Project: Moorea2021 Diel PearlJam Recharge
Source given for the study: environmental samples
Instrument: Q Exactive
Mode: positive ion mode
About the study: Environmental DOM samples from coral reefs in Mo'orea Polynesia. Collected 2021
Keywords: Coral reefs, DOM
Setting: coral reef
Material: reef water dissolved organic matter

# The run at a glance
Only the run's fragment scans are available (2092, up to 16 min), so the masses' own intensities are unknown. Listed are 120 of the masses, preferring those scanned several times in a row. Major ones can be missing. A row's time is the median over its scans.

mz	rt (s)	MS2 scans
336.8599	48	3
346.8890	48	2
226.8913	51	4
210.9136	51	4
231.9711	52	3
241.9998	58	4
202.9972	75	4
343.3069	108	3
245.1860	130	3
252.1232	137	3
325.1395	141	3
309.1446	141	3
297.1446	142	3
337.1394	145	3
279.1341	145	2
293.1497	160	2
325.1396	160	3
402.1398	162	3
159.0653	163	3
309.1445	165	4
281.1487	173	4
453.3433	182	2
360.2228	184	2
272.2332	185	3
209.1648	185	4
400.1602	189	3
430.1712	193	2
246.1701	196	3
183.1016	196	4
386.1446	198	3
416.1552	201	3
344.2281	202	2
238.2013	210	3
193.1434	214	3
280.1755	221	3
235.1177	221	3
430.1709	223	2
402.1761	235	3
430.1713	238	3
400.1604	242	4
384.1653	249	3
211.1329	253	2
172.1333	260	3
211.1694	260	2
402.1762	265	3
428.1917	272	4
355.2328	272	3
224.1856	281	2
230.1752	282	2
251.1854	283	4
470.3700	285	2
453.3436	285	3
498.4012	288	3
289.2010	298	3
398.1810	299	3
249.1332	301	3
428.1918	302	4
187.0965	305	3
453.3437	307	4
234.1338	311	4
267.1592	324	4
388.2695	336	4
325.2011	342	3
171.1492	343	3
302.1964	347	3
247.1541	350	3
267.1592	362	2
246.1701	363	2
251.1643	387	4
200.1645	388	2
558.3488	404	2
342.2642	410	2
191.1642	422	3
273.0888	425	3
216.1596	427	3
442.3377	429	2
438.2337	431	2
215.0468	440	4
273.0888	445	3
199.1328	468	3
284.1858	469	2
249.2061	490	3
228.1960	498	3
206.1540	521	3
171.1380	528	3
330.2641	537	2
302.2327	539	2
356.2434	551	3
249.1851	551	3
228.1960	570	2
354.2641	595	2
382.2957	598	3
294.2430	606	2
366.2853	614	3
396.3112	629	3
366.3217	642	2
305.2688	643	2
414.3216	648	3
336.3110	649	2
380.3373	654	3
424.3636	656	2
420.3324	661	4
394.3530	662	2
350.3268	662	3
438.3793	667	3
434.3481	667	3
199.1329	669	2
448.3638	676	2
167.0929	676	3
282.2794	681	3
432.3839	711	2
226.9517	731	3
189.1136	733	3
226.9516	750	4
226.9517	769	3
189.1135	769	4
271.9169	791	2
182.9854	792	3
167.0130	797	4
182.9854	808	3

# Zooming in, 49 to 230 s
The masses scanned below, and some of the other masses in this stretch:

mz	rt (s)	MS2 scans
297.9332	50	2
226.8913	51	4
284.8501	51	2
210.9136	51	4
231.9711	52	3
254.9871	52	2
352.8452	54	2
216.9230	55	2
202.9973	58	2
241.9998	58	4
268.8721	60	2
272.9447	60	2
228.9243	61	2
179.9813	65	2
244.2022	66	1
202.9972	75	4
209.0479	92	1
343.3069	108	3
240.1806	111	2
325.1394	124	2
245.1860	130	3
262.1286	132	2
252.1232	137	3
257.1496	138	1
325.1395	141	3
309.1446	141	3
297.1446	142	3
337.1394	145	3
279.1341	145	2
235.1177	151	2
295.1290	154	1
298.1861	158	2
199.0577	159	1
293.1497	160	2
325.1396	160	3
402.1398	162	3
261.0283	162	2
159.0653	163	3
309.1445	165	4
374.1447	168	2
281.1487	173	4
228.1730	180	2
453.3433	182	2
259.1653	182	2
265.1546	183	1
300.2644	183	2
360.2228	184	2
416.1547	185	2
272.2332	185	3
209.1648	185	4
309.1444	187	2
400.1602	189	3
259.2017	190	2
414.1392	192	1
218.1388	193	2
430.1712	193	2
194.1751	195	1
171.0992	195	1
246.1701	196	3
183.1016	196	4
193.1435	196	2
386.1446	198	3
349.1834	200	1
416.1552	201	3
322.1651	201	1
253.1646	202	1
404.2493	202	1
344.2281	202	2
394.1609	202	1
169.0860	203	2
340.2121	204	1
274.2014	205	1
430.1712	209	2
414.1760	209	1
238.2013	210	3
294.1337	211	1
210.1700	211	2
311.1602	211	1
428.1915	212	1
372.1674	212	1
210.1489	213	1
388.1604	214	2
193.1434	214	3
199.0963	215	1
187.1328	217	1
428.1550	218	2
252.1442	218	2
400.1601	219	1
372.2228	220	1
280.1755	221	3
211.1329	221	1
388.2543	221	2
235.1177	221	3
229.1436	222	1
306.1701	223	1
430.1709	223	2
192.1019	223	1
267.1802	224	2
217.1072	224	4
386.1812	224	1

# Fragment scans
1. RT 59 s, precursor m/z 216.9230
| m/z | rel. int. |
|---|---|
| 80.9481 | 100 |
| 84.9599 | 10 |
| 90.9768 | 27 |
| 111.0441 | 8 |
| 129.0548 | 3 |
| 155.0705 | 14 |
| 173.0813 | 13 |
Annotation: Likely salt cluster ion: C2H2O4ClNa4+.

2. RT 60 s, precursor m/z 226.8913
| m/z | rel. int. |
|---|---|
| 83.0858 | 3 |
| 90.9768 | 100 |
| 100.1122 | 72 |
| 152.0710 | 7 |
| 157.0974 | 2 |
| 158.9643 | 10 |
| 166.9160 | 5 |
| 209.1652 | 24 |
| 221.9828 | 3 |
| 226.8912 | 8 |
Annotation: Reads as inorganic or metal-containing ion.

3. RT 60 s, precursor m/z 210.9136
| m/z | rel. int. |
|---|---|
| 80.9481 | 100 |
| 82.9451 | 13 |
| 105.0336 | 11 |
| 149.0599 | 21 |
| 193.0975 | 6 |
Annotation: Reads as inorganic or metal-containing ion. A better scan would help confirm this.

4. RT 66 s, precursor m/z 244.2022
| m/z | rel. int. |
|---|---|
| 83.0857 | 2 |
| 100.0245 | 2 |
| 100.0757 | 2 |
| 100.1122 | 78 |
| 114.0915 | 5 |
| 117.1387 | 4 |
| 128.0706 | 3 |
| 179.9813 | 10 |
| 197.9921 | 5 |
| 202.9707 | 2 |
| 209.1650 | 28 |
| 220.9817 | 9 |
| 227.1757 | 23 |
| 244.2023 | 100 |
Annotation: Likely formula C12H25N3O2 ([M+H]+, ion C12H26N3O2+).
Possible structures for C12H25N3O2 [M+H]+ (probability): N'-(6-aminohexyl)hexanediamide, NCCCCCCNC(=O)CCCCC(N)=O: 27%; not listed: 73%
Peak formulas, by exact mass: 100.1122 C6H14N+; 114.0915 C6H12NO+; 117.1387 C6H17N2+; 128.0706 C6H10NO2+; 209.1650 C12H21N2O+ loss of H2O + NH3; 227.1757 C12H23N2O2+ loss of NH3; 244.2023 precursor

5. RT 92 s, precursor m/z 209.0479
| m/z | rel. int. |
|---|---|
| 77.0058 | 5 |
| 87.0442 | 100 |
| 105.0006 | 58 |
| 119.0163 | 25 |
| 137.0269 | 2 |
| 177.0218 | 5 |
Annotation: Ion formula C7H13O5S+; adduct and structure open.
Peak formulas, by exact mass: 77.0058 C2H5OS+; 87.0442 C4H7O2+; 105.0006 C3H5O2S+; 119.0163 C4H7O2S+ loss of C3H6O3; 177.0218 C6H9O4S+ loss of CH4O

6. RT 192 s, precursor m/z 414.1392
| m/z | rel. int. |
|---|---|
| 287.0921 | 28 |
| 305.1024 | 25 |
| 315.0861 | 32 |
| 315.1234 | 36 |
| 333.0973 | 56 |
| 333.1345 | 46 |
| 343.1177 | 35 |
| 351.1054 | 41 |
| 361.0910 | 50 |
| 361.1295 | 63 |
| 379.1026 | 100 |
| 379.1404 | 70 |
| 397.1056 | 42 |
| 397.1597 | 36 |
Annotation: Ion formula C18H24NO10+; adduct and structure open.
Peak formulas, by exact mass: 287.0921 C16H15O5+; 305.1024 C16H17O6+; 315.0861 C17H15O6+; 333.0973 C17H17O7+; 361.0910 C18H17O8+ loss of 2 H2O + NH3; 379.1026 C18H19O9+ loss of H2O + NH3

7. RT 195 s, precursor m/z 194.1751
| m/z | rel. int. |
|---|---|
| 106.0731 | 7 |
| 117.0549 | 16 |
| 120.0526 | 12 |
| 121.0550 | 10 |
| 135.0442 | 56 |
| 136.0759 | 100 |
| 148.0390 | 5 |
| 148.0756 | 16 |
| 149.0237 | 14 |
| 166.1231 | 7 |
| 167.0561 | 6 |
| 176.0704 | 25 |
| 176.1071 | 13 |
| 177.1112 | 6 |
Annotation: Unknown.

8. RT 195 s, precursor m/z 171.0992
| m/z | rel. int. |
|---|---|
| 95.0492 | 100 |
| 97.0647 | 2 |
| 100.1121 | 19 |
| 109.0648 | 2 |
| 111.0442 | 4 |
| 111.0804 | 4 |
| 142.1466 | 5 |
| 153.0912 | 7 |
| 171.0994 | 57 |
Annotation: Ion formula C7H16NaO3+; adduct and structure open. This ion alone may not settle the call.

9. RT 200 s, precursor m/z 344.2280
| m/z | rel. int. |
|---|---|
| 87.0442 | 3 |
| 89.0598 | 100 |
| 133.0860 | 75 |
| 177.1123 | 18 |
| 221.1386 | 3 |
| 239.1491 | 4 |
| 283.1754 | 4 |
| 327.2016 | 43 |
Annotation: [M+NH4]+ of C14H30O8: heptaethylene glycol, OCCOCCOCCOCCOCCOCCOCCO. Likely class: Organooxygen compounds.
Possible structures for C14H30O8 [M+NH4]+ (probability): heptaethylene glycol, OCCOCCOCCOCCOCCOCCOCCO: 96%; not listed: 4%
Peak formulas, by exact mass: 89.0598 C4H9O2+ (*CCOCCO); 133.0860 C6H13O3+ (*CCOCCOCCO); 177.1123 C8H17O4+ (*CCOCCOCCOCCO); 327.2016 C14H31O8+ loss of NH3

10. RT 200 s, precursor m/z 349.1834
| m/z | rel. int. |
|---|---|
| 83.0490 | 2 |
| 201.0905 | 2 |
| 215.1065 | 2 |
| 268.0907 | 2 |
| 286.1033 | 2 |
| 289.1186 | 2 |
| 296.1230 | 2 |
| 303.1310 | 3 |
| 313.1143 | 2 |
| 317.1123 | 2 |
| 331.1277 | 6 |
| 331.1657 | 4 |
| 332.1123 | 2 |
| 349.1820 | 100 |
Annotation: Appears at about the same time as scan 9, and the two masses fit one molecule, C14H30O8, as [M+NH4]+ there and [M+Na]+ here. That would make the ion C14H30NaO8+.

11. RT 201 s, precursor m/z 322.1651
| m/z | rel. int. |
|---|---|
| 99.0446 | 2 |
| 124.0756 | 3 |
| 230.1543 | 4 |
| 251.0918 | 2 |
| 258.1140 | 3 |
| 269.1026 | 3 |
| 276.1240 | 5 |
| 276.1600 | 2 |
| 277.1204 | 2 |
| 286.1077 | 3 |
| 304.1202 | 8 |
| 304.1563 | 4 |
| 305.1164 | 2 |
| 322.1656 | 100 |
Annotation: Ion formula C17H24NO5+; adduct and structure open. A better scan would help confirm this.

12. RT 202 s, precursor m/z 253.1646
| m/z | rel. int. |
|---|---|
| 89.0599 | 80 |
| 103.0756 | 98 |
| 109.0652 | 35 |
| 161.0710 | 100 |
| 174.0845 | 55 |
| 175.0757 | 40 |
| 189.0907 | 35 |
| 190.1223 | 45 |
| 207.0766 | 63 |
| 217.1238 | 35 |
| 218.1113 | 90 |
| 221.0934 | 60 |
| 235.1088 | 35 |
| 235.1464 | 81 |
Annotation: By mass alone: 103.0756 C5H11O2+, 89.0599 C4H9O2+. Commonly read as 89.0599 (polyethylene glycol unit), though other structures fit.

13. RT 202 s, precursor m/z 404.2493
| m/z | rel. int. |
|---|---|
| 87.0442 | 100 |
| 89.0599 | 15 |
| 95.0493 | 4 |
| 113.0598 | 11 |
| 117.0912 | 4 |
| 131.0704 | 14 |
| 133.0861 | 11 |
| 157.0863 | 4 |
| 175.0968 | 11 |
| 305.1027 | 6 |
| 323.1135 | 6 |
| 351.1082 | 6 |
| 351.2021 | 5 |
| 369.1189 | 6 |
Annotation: Ion formula probably C16H38NO10+. This ion alone may not settle the call.
Peak formulas, by exact mass: 87.0442 C4H7O2+; 89.0599 C4H9O2+; 113.0598 C6H9O2+; 131.0704 C6H11O3+; 133.0861 C6H13O3+; 157.0863 C8H13O3+; 175.0968 C8H15O4+; 351.2021 C16H31O8+ loss of 2 H2O + NH3

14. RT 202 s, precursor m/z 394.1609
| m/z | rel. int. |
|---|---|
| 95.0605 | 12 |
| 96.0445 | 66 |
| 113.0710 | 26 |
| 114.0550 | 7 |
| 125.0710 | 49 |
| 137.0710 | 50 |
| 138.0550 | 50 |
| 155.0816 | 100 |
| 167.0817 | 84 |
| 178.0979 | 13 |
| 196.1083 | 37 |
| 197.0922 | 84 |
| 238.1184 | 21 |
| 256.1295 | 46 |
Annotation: Ion formula probably C18H24N3O7+.
Peak formulas, by exact mass: 95.0605 C5H7N2+; 96.0445 C5H6NO+; 113.0710 C5H9N2O+; 114.0550 C5H8NO2+; 125.0710 C6H9N2O+; 137.0710 C7H9N2O+; 138.0550 C7H8NO2+; 155.0816 C7H11N2O2+; 167.0817 C8H11N2O2+; 178.0979 C9H12N3O+; 196.1083 C9H14N3O2+; 197.0922 C9H13N2O3+; 238.1184 C11H16N3O3+; 256.1295 C11H18N3O4+

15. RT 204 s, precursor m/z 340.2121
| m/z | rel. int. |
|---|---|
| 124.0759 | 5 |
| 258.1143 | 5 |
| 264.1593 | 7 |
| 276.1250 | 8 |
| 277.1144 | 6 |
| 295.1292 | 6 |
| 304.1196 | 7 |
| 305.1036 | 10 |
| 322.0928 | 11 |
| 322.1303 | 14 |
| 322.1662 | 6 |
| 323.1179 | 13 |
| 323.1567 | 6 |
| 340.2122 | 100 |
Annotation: Ion formula probably C18H30NO5+. The call may need more than this one scan.

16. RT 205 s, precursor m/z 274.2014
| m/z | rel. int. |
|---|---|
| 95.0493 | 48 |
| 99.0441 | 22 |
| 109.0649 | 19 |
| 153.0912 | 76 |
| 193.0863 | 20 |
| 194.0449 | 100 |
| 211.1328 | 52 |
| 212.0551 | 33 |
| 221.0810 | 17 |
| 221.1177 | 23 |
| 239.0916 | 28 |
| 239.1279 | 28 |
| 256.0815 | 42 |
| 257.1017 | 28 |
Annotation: Ion formula probably C14H28NO4+. A better scan would help confirm this.

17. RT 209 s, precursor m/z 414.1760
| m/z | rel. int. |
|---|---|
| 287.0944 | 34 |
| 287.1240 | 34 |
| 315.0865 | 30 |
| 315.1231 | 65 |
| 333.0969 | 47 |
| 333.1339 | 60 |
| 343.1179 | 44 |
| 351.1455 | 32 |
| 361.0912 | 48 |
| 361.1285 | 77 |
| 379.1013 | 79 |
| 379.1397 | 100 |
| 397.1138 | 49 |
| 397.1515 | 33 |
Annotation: Likely formula C19H24O9 ([M+NH4]+, ion C19H28NO9+).
Peak formulas, by exact mass: 315.0865 C17H15O6+; 315.1231 C18H19O5+; 333.0969 C17H17O7+; 333.1339 C18H21O6+; 343.1179 C19H19O6+; 361.1285 C19H21O7+ loss of 2 H2O + NH3; 379.1397 C19H23O8+ loss of H2O + NH3

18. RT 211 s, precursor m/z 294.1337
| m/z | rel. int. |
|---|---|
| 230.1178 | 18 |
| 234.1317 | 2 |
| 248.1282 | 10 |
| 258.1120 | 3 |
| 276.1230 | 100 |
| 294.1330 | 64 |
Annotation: Ion formula C15H20NO5+; adduct and structure open.
Peak formulas, by exact mass: 230.1178 C14H16NO2+ loss of CH2O2 + H2O; 248.1282 C14H18NO3+ loss of CH2O2; 276.1230 C15H18NO4+ loss of H2O; 294.1330 precursor

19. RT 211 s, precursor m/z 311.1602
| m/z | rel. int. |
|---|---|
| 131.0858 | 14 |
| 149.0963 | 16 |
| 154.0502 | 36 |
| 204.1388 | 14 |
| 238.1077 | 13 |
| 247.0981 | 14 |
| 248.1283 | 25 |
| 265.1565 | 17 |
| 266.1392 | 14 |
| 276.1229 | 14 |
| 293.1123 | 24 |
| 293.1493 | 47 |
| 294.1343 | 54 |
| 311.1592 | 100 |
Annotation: Ion formula C15H23N2O5+; adduct and structure open.
Peak formulas, by exact mass: 131.0858 C10H11+; 149.0963 C10H13O+; 154.0502 C7H8NO3+; 204.1388 C13H18NO+; 238.1077 C12H16NO4+ loss of C3H7NO; 248.1283 C14H18NO3+ loss of CH5NO2; 266.1392 C14H20NO4+ loss of CH3NO; 276.1229 C15H18NO4+ loss of H2O + NH3; 293.1493 C15H21N2O4+ loss of H2O; 294.1343 C15H20NO5+ loss of NH3; 311.1592 precursor

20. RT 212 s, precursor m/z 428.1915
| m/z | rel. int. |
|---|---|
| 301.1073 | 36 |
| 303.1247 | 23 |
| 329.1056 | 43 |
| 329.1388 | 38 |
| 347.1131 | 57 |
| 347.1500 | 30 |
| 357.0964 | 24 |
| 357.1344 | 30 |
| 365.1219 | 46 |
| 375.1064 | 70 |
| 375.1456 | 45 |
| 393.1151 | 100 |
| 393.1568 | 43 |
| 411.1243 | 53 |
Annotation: Likely formula C20H26O9 ([M+NH4]+, ion C20H30NO9+).

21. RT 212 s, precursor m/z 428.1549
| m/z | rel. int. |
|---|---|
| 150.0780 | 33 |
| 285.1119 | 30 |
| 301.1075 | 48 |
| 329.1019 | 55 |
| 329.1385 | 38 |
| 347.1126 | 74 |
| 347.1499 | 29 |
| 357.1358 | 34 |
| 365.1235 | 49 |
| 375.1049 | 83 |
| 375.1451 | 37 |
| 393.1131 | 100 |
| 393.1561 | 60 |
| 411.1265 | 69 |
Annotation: Likely formula C19H22O10 ([M+NH4]+, ion C19H26NO10+).
Peak formulas, by exact mass: 285.1119 C17H17O4+; 301.1075 C17H17O5+; 329.1019 C18H17O6+; 347.1126 C18H19O7+; 365.1235 C18H21O8+ loss of CH5NO2

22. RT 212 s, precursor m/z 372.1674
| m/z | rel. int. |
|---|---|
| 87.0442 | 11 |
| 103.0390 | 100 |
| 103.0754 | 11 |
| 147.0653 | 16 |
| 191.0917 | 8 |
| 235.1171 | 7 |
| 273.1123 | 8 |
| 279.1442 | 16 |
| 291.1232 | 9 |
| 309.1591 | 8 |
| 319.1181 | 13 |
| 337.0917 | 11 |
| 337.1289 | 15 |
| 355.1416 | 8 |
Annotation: Likely formula C17H22O8 ([M+NH4]+, ion C17H26NO8+).
Peak formulas, by exact mass: 87.0442 C4H7O2+; 103.0390 C4H7O3+; 103.0754 C5H11O2+; 147.0653 C6H11O4+; 191.0917 C8H15O5+; 235.1171 C10H19O6+; 273.1123 C16H17O4+; 279.1442 C12H23O7+ loss of C5H3NO; 291.1232 C16H19O5+; 319.1181 C17H19O6+ loss of 2 H2O + NH3; 337.1289 C17H21O7+ loss of H2O + NH3

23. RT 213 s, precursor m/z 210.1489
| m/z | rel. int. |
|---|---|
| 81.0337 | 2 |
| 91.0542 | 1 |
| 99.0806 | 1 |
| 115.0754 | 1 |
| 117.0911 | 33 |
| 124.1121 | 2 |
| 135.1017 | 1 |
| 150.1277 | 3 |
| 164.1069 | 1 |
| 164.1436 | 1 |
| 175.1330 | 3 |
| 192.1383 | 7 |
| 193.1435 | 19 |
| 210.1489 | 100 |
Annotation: Ion formula C12H20NO2+; adduct and structure open.
Peak formulas, by exact mass: 81.0337 C5H5O+; 99.0806 C6H11O+; 117.0911 C6H13O2+ loss of C6H7N; 124.1121 C8H14N+ loss of C4H6O2; 150.1277 C10H16N+ loss of C2H4O2; 192.1383 C12H18NO+ loss of H2O; 210.1489 precursor

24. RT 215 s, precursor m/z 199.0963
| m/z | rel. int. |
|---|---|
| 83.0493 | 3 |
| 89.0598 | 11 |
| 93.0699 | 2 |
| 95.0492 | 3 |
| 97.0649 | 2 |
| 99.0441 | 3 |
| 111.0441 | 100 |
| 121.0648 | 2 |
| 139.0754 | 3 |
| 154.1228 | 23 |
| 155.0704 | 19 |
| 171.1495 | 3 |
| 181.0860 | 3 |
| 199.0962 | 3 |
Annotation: Ion formula C10H15O4+; adduct and structure open.
Peak formulas, by exact mass: 89.0598 C4H9O2+; 111.0441 C6H7O2+ loss of C4H8O2; 155.0704 C8H11O3+ loss of C2H4O; 199.0962 precursor

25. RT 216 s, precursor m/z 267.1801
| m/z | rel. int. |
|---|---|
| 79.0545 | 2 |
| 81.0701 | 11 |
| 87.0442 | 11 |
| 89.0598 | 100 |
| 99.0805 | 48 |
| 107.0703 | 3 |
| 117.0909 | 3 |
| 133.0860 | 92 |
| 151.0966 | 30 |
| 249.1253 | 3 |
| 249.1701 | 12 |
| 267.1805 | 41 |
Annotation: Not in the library, but it fragments like Tetraethyleneglycol monobutyl ether (CCCCOCCOCCOCCOCCO) offset by +15.9949 = +O. (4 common, 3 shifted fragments) Likely C12H26O6, observed as [M+H]+. Treat the relationship as a lead only.
Peak formulas, by exact mass: 87.0442 C4H7O2+; 89.0598 C4H9O2+; 99.0805 C6H11O+; 107.0703 C4H11O3+; 117.0909 C6H13O2+; 133.0860 C6H13O3+; 151.0966 C6H15O4+; 267.1805 precursor

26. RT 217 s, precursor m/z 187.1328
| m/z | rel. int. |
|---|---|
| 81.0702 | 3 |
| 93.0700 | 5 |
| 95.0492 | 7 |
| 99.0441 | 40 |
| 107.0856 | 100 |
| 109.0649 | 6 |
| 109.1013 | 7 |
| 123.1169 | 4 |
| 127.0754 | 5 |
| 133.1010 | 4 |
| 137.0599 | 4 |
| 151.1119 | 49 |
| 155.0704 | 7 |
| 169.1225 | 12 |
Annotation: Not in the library, but it fragments like delta-Undecalactone (CCCCCCC1CCCC(=O)O1) offset by +1.9793 = +O -CH2. (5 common, 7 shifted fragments) That gives C10H18O3 ([M+H]+). Treat the relationship as a lead only.
Peak formulas, by exact mass: 81.0702 C6H9+; 93.0700 C7H9+; 95.0492 C6H7O+; 99.0441 C5H7O2+ loss of C5H12O; 107.0856 C8H11+; 109.0649 C7H9O+; 109.1013 C8H13+ loss of C2H6O3; 123.1169 C9H15+ loss of CH2O2 + H2O; 127.0754 C7H11O2+ loss of C3H8O; 151.1119 C10H15O+ loss of 2 H2O; 169.1225 C10H17O2+ loss of H2O

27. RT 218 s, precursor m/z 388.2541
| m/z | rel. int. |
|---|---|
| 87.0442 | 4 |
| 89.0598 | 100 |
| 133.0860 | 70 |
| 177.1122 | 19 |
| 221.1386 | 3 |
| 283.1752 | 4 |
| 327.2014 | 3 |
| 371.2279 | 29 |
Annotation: [M+NH4]+ of C16H34O9: Octaethylene glycol, OCCOCCOCCOCCOCCOCCOCCOCCO. Likely class: Organooxygen compounds.
Possible structures for C16H34O9 [M+NH4]+ (probability): Octaethylene glycol, OCCOCCOCCOCCOCCOCCOCCOCCO: 92%; not listed: 8%
Peak formulas, by exact mass: 87.0442 C4H7O2+; 89.0598 C4H9O2+ (*CCOCCO); 133.0860 C6H13O3+ (*CCOCCOCCO); 177.1122 C8H17O4+ (*CCOCCOCCOCCO); 371.2279 C16H35O9+ loss of NH3

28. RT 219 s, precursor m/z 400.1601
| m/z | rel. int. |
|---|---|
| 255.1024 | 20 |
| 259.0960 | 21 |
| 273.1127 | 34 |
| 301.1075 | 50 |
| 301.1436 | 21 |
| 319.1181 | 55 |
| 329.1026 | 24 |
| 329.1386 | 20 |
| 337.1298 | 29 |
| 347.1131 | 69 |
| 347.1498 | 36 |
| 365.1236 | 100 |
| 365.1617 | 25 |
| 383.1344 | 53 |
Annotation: Likely formula C18H22O9 ([M+NH4]+, ion C18H26NO9+).
Peak formulas, by exact mass: 255.1024 C16H15O3+; 259.0960 C15H15O4+; 273.1127 C16H17O4+; 301.1075 C17H17O5+; 319.1181 C17H19O6+; 329.1026 C18H17O6+; 347.1131 C18H19O7+ loss of 2 H2O + NH3; 365.1236 C18H21O8+ loss of H2O + NH3; 383.1344 C18H23O9+ loss of NH3

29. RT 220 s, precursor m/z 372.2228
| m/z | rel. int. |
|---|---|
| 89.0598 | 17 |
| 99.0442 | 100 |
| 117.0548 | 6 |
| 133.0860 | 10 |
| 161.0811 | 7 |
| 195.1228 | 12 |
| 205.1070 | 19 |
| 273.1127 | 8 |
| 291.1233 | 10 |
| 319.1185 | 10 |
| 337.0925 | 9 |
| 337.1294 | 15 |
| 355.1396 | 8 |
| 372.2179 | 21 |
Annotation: Likely formula C15H30O9 ([M+NH4]+, ion C15H34NO9+). Likely class: Carboxylic acids and derivatives.
Peak formulas, by exact mass: 89.0598 C4H9O2+; 99.0442 C5H7O2+; 117.0548 C5H9O3+; 133.0860 C6H13O3+; 161.0811 C7H13O4+; 195.1228 C8H19O5+

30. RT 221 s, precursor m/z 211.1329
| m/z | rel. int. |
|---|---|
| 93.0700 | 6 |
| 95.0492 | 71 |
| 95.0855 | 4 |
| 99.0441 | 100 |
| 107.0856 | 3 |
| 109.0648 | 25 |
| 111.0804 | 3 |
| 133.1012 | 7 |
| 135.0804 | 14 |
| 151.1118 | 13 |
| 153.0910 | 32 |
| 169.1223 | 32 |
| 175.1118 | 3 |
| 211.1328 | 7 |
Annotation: Ion formula C12H19O3+; adduct and structure open.
Peak formulas, by exact mass: 93.0700 C7H9+; 95.0492 C6H7O+; 99.0441 C5H7O2+; 109.0648 C7H9O+; 133.1012 C10H13+ loss of C2H6O3; 135.0804 C9H11O+ loss of C3H8O2; 151.1118 C10H15O+ loss of C2H4O2; 153.0910 C9H13O2+ loss of C3H6O; 169.1223 C10H17O2+ loss of C2H2O; 211.1328 precursor

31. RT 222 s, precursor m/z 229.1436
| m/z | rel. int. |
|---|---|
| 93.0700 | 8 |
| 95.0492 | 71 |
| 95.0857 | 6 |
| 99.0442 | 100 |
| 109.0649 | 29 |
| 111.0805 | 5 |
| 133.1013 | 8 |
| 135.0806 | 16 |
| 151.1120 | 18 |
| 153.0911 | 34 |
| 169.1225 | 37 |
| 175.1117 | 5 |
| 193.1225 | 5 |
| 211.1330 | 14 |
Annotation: Likely formula C12H20O4 ([M+H]+, ion C12H21O4+).
Peak formulas, by exact mass: 93.0700 C7H9+; 95.0492 C6H7O+; 95.0857 C7H11+; 99.0442 C5H7O2+; 109.0649 C7H9O+; 111.0805 C7H11O+; 133.1013 C10H13+; 135.0806 C9H11O+; 151.1120 C10H15O+ loss of C2H6O3; 153.0911 C9H13O2+ loss of C3H8O2; 169.1225 C10H17O2+ loss of C2H4O2; 175.1117 C12H15O+ loss of 3 H2O; 193.1225 C12H17O2+ loss of 2 H2O; 211.1330 C12H19O3+ loss of H2O

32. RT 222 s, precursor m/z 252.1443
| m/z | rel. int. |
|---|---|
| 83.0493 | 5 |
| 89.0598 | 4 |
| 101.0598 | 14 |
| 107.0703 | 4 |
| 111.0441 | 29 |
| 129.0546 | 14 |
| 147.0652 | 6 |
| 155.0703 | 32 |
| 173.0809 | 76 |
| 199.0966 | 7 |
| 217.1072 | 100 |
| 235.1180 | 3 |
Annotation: Ion formula C10H22NO6+; adduct and structure open.
Peak formulas, by exact mass: 83.0493 C5H7O+; 89.0598 C4H9O2+; 101.0598 C5H9O2+; 107.0703 C4H11O3+; 111.0441 C6H7O2+; 129.0546 C6H9O3+; 147.0652 C6H11O4+; 155.0703 C8H11O3+; 173.0809 C8H13O4+; 199.0966 C10H15O4+ loss of 2 H2O + NH3; 217.1072 C10H17O5+ loss of H2O + NH3

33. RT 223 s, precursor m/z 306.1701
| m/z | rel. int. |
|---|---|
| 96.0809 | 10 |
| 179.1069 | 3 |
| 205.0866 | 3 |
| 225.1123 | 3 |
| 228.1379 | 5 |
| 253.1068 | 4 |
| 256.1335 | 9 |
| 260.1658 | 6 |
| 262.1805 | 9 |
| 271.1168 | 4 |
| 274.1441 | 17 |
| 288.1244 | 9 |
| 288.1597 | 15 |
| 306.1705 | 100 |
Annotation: Likely formula C17H23NO4 ([M+H]+, ion C17H24NO4+).
Peak formulas, by exact mass: 96.0809 C6H10N+; 179.1069 C11H15O2+; 205.0866 C12H13O3+; 225.1123 C12H17O4+ loss of C5H7N; 228.1379 C15H18NO+ loss of C2H6O3; 256.1335 C16H18NO2+; 262.1805 C16H24NO2+ loss of CO2; 274.1441 C16H20NO3+ loss of CH4O; 288.1597 C17H22NO3+ loss of H2O; 306.1705 precursor

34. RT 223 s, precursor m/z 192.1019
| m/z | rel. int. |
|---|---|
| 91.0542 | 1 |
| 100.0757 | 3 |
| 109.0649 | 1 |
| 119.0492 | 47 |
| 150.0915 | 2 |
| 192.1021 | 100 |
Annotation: Ion formula C11H14NO2+; adduct and structure open.
Peak formulas, by exact mass: 100.0757 C5H10NO+ loss of C6H4O; 119.0492 C8H7O+ loss of C3H7NO; 150.0915 C9H12NO+ loss of C2H2O; 192.1021 precursor

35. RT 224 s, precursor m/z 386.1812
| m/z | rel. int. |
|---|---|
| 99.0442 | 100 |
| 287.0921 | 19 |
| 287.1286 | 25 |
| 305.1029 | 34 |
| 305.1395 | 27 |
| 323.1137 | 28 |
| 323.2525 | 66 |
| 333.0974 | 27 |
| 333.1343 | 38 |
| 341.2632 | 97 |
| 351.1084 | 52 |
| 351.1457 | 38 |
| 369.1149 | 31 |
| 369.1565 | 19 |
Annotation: Likely formula C18H24O8 ([M+NH4]+, ion C18H28NO8+).
Peak formulas, by exact mass: 99.0442 C5H7O2+; 287.0921 C16H15O5+; 287.1286 C17H19O4+; 305.1029 C16H17O6+; 305.1395 C17H21O5+; 323.1137 C16H19O7+; 333.1343 C18H21O6+ loss of 2 H2O + NH3

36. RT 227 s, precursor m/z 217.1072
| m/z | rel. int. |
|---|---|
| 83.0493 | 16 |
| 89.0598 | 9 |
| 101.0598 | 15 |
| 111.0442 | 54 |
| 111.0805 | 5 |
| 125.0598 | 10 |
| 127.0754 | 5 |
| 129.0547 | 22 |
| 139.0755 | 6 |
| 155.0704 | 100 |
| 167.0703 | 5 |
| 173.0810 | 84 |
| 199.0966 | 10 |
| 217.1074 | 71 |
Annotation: Ion formula C10H17O5+; adduct and structure open.
Peak formulas, by exact mass: 83.0493 C5H7O+; 89.0598 C4H9O2+; 101.0598 C5H9O2+; 111.0442 C6H7O2+; 111.0805 C7H11O+; 125.0598 C7H9O2+ loss of C3H8O3; 127.0754 C7H11O2+ loss of C3H6O3; 129.0547 C6H9O3+ loss of C4H8O2; 139.0755 C8H11O2+ loss of C2H6O3; 155.0704 C8H11O3+ loss of C2H6O2; 167.0703 C9H11O3+; 173.0810 C8H13O4+ loss of C2H4O; 199.0966 C10H15O4+ loss of H2O; 217.1074 precursor

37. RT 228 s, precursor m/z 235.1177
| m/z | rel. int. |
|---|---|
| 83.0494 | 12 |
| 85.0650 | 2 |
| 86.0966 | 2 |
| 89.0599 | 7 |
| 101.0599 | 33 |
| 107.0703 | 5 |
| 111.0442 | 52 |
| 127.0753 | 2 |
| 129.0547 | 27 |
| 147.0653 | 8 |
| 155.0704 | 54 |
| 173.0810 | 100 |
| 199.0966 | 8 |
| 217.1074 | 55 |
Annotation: [M+H]+ of C10H18O6; best candidate, uncertain: 6-[2-(2-hydroxyethoxy)ethoxy]-6-oxohexanoic acid, O=C(O)CCCCC(=O)OCCOCCO. Likely class: Hydroxy acids and derivatives.
Possible structures for C10H18O6 [M+H]+ (probability): 6-[2-(2-hydroxyethoxy)ethoxy]-6-oxohexanoic acid, O=C(O)CCCCC(=O)OCCOCCO: 53%; bis(2-hydroxyethyl) hexanedioate, O=C(CCCCC(=O)OCCO)OCCO: 18%; not listed: 29%
Peak formulas, by exact mass: 83.0494 C5H7O+; 89.0599 C4H9O2+; 101.0599 C5H9O2+; 107.0703 C4H11O3+; 111.0442 C6H7O2+; 129.0547 C6H9O3+; 147.0653 C6H11O4+ loss of C4H8O2; 155.0704 C8H11O3+; 173.0810 C8H13O4+ loss of C2H6O2; 199.0966 C10H15O4+ loss of 2 H2O; 217.1074 C10H17O5+ loss of H2O

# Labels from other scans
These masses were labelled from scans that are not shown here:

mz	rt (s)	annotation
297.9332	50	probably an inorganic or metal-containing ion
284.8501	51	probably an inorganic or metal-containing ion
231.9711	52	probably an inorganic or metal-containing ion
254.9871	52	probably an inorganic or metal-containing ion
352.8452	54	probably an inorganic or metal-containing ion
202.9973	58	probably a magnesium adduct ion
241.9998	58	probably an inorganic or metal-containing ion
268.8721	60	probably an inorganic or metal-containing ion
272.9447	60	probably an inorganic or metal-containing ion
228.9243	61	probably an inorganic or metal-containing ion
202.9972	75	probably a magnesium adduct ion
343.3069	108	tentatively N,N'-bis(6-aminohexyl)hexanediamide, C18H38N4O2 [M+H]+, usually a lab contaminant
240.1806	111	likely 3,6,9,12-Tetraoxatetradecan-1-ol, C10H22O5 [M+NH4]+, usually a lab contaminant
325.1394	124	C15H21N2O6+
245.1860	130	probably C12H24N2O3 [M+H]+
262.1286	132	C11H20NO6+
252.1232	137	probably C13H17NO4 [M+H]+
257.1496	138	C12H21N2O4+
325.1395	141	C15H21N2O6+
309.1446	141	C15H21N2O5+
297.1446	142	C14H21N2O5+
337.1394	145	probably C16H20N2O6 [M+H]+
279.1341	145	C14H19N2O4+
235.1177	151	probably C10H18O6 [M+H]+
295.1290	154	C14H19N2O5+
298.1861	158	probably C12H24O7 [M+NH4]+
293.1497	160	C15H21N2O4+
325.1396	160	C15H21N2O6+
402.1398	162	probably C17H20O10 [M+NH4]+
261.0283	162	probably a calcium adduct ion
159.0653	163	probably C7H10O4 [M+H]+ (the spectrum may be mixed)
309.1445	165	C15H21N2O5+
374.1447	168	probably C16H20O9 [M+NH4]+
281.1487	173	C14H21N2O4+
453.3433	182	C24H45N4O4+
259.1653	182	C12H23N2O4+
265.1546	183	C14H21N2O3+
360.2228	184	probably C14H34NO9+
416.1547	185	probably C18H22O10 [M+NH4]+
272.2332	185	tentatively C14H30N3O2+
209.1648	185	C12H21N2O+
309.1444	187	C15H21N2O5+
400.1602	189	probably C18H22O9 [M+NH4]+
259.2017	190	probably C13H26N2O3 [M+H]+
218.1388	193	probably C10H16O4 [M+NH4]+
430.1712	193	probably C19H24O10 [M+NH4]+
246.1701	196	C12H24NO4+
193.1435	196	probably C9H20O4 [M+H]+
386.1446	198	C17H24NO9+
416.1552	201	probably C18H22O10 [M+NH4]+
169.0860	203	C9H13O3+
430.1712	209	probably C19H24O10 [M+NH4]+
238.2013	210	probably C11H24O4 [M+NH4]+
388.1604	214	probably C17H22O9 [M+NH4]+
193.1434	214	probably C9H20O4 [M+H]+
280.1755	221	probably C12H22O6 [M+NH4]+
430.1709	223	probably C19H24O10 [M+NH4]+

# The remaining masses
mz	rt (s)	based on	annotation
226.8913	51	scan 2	probably an inorganic or metal-containing ion
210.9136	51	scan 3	probably an inorganic or metal-containing ion
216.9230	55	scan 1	probably a salt cluster ion
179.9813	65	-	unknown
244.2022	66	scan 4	probably C12H25N3O2 [M+H]+
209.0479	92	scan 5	C7H13O5S+
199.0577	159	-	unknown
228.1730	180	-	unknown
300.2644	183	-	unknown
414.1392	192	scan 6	C18H24NO10+
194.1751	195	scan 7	unknown
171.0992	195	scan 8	probably C7H16NaO3+
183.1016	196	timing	probably [M+H-H2O]+ of the molecule that gives 218.1388 (C10H16O4)
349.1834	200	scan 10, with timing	probably [M+Na]+ of the molecule that gives 344.2281 (heptaethylene glycol), usually a lab contaminant
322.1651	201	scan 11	probably C17H24NO5+
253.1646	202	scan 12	unknown
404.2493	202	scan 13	tentatively C16H38NO10+
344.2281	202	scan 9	heptaethylene glycol, C14H30O8 [M+NH4]+, usually a lab contaminant
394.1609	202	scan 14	tentatively C18H24N3O7+
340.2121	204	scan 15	tentatively C18H30NO5+
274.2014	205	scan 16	tentatively C14H28NO4+
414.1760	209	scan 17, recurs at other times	probably C19H24O9 [M+NH4]+ (perhaps background, or a peak's tail)
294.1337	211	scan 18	C15H20NO5+
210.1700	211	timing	probably [M+NH4]+ of the molecule that gives 193.1434 (C9H20O4)
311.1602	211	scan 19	C15H23N2O5+
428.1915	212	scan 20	probably C20H26O9 [M+NH4]+
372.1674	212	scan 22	probably C17H22O8 [M+NH4]+
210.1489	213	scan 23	C12H20NO2+
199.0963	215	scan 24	C10H15O4+
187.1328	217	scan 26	probably C10H18O3 [M+H]+
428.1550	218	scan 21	probably C19H22O10 [M+NH4]+
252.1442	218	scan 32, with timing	probably [M+NH4]+ of the molecule that gives 235.1177 (C10H18O6), usually a lab contaminant
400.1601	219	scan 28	probably C18H22O9 [M+NH4]+
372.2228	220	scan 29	probably C15H30O9 [M+NH4]+
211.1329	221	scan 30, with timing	probably [M+H-H2O]+ of the molecule that gives 229.1436 (C12H20O4)
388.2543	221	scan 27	Octaethylene glycol, C16H34O9 [M+NH4]+, usually a lab contaminant
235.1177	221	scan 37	tentatively 6-[2-(2-hydroxyethoxy)ethoxy]-6-oxohexanoic acid, C10H18O6 [M+H]+, usually a lab contaminant
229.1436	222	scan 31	probably C12H20O4 [M+H]+
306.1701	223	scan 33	probably C17H23NO4 [M+H]+
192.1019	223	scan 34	C11H14NO2+
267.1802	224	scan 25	probably C12H26O6 [M+H]+, in a PEG-type series, so probably a contaminant
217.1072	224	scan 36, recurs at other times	C10H17O5+ (perhaps background, or a peak's tail)
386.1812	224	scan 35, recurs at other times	probably C18H24O8 [M+NH4]+ (perhaps background, or a peak's tail)

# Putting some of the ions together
- At 193 s, 2 masses probably come from one molecule, C10H16O4: 218.1388 [M+NH4]+ and 183.1016 [M+H-H2O]+.
- At 202 s, 2 masses probably come from one molecule, heptaethylene glycol (C14H30O8), usually a lab contaminant: 344.2281 [M+NH4]+ and 349.1834 [M+Na]+.
- At 214 s, 2 masses probably come from one molecule, C9H20O4: 193.1434 [M+H]+ and 210.1700 [M+NH4]+.
- At 221 s, 2 masses probably come from one molecule, tentatively 6-[2-(2-hydroxyethoxy)ethoxy]-6-oxohexanoic acid (C10H18O6), usually a lab contaminant: 235.1177 [M+H]+ and 252.1442 [M+NH4]+.
- At 222 s, 2 masses probably come from one molecule, C12H20O4: 229.1436 [M+H]+ and 211.1329 [M+H-H2O]+.